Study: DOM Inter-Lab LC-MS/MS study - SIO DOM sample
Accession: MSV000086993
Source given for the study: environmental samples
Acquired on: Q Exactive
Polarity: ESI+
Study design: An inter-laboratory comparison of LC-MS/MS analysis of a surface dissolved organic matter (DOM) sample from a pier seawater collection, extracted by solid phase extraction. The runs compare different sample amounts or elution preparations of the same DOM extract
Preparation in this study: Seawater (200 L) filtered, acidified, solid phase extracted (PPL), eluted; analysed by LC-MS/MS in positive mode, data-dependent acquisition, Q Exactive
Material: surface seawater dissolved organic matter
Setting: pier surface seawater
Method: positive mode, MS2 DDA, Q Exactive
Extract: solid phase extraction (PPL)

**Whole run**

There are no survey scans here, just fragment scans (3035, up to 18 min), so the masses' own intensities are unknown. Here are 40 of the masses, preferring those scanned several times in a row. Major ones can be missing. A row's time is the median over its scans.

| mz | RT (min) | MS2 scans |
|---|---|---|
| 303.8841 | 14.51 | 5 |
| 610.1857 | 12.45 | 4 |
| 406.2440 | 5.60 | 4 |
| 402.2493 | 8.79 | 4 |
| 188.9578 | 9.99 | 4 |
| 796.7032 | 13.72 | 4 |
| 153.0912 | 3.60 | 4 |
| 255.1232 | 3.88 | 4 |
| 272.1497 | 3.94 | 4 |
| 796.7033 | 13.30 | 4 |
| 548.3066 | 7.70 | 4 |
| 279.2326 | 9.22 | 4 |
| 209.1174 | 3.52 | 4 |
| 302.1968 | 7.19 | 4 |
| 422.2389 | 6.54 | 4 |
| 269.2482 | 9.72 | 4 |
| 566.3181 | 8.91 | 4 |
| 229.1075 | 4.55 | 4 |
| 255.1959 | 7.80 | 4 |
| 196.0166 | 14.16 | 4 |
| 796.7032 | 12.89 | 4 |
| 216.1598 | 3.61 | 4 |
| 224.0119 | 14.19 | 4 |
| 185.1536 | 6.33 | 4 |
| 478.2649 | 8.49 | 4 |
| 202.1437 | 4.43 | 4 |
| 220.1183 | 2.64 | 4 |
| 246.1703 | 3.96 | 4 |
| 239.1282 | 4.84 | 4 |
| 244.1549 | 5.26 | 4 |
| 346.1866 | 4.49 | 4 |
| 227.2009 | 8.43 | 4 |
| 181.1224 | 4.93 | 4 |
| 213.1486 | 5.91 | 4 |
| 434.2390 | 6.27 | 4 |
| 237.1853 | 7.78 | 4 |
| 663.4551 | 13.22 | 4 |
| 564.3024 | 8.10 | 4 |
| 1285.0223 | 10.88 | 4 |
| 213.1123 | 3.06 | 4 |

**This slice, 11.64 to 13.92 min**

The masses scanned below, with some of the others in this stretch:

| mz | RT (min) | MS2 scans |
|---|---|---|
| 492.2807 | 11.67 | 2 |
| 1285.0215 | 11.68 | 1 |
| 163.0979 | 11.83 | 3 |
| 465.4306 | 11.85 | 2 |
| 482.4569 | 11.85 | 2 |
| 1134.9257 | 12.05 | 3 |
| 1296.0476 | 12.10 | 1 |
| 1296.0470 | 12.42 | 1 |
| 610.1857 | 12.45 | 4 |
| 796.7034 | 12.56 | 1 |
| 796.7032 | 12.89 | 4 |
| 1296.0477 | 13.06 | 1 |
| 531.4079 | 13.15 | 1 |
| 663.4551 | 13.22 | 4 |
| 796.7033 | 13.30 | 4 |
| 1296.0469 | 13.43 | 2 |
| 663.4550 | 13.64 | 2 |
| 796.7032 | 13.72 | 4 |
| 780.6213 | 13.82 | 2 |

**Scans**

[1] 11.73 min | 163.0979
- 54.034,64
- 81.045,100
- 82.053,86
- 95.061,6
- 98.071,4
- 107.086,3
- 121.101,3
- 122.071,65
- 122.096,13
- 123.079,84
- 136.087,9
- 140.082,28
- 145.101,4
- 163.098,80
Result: Ion formula C8H11N4+; adduct and structure open. Estimated probability 1.00.
Peak assignments: 163.098 = C8H11N4+ (precursor); 136.087 = C7H10N3+ (HCN lost); 122.071 = C6H8N3+ (C2H3N lost); 95.061 = C5H7N2+ (C3H4N2 lost); 81.045 = C4H5N2+ (C4H6N2 lost); 54.034 = C3H4N+

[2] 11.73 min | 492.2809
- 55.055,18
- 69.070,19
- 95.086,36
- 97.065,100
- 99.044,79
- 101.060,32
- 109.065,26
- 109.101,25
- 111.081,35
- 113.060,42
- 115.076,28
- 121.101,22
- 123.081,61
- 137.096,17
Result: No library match. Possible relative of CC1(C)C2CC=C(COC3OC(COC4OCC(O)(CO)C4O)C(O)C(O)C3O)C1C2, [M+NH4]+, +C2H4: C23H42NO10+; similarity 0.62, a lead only. Formula candidates: C23H42NO10+, score 0.73; C27H42NO5S+, score 0.10. If right, neutral C23H38O10, [M+NH4]+. If C23H42NO10+: peaks explained: 115.076 C6H11O2+, 113.060 C6H9O2+, 111.081 C7H11O+, 109.101 C8H13+, 109.065 C7H9O+, 101.060 C5H9O2+, 99.044 C5H7O2+, 97.065 C6H9O+, 95.086 C7H11+, 69.070 C5H9+, 55.055 C4H7+.

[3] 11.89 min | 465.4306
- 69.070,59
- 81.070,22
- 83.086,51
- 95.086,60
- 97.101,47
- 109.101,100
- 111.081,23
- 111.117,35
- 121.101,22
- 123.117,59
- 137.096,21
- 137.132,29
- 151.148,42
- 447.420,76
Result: Ion formula C30H57O3+; adduct and structure open. Estimated probability 0.97. Likely class: Fatty Acyls.
Peak assignments: 447.420 = C30H55O2+ (H2O lost); 151.148 = C11H19+; 137.132 = C10H17+; 111.117 = C8H15+; 111.081 = C7H11O+; 109.101 = C8H13+; 97.101 = C7H13+; 95.086 = C7H11+; 83.086 = C6H11+; 81.070 = C6H9+; 69.070 = C5H9+

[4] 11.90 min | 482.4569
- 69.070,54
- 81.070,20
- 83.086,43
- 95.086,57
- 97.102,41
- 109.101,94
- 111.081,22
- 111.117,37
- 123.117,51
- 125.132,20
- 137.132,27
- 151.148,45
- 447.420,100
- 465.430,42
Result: Ion formula C30H60NO3+; adduct and structure open. Estimated probability 0.99.
Peak assignments: 465.430 = C30H57O3+ (NH3 lost); 447.420 = C30H55O2+ (H2O + NH3 lost); 151.148 = C11H19+; 137.132 = C10H17+; 125.132 = C9H17+; 111.117 = C8H15+; 111.081 = C7H11O+; 109.101 = C8H13+; 97.102 = C7H13+; 95.086 = C7H11+; 83.086 = C6H11+; 81.070 = C6H9+; 69.070 = C5H9+

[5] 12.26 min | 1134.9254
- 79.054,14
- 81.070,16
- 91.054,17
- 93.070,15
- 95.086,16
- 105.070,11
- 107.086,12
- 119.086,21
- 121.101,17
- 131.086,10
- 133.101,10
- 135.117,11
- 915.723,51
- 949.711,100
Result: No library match. Formula: undetermined. Small ions: 135.117 C10H15+, 133.101 C10H13+, 131.086 C10H11+, 119.086 C9H11+, 107.086 C8H11+, 105.070 C8H9+, 95.086 C7H11+, 93.070 C7H9+, 91.054 C7H7+, 81.070 C6H9+, 79.054 C6H7+.

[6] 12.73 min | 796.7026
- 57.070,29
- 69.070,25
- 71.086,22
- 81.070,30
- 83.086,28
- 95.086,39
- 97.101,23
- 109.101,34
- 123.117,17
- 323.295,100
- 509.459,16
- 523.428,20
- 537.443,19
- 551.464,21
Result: Likely formula C48H90O7 ([M+NH4]+, ion C48H94NO7+). Estimated probability 0.97.
Peak assignments: 551.464 = C34H63O5+; 509.459 = C32H61O4+; 323.295 = C21H39O2+; 109.101 = C8H13+; 97.101 = C7H13+; 95.086 = C7H11+; 83.086 = C6H11+; 81.070 = C6H9+; 71.086 = C5H11+; 69.070 = C5H9+; 57.070 = C4H9+

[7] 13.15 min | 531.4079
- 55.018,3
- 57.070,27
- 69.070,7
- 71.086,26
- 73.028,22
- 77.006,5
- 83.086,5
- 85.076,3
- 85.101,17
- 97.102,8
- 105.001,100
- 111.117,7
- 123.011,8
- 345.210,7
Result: C30H58O5S, [M+H]+: CCCCCCCCCCCCOC(=O)CCSCCC(=O)OCCCCCCC(O)CCCCC or an isomer (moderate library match). Chain isomers are possible. Compound class: Organic acids and derivatives / Carboxylic acids and derivatives.
Peak assignments: 345.210 = C18H33O4S+; 123.011 = C3H7O3S+; 111.117 = C8H15+; 105.001 = C3H5O2S+; 97.102 = C7H13+; 85.101 = C6H13+; 83.086 = C6H11+; 77.006 = C2H5OS+; 73.028 = C3H5O2+; 71.086 = C5H11+

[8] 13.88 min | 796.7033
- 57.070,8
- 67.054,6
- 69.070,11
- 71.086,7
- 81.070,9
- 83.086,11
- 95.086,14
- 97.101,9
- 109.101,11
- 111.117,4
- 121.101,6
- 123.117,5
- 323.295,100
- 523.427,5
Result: Likely formula C48H90O7 ([M+NH4]+, ion C48H94NO7+). Estimated probability 0.97.
Peak assignments: 323.295 = C21H39O2+; 111.117 = C8H15+; 109.101 = C8H13+; 97.101 = C7H13+; 95.086 = C7H11+; 83.086 = C6H11+; 81.070 = C6H9+; 71.086 = C5H11+; 69.070 = C5H9+; 67.054 = C5H7+; 57.070 = C4H9+

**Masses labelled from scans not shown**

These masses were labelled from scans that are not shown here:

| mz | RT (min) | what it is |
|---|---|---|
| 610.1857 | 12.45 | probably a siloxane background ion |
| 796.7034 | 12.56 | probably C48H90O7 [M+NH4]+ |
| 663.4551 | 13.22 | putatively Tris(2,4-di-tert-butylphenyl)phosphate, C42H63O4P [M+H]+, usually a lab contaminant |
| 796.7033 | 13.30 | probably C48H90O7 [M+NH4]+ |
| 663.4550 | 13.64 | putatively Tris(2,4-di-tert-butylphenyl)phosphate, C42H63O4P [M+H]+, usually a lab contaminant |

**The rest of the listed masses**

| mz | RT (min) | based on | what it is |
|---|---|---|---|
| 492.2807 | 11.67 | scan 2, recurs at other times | no label (perhaps background, or a peak's tail) |
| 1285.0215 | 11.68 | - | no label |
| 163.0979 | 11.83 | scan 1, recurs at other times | C8H11N4+ (perhaps background, or a peak's tail) |
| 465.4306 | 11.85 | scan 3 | C30H57O3+ |
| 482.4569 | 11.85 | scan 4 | C30H60NO3+ |
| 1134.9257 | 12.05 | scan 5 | no label |
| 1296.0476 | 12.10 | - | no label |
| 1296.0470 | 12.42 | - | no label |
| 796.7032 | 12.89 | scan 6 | probably C48H90O7 [M+NH4]+ |
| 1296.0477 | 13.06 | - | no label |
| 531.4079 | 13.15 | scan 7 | tentatively CCCCCCCCCCCCOC(=O)CCSCCC(=O)OCCCCCCC(O)CCCCC or an isomer, C30H58O5S [M+H]+, usually a lab contaminant |
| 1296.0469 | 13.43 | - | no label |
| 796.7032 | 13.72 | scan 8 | probably C48H90O7 [M+NH4]+ |
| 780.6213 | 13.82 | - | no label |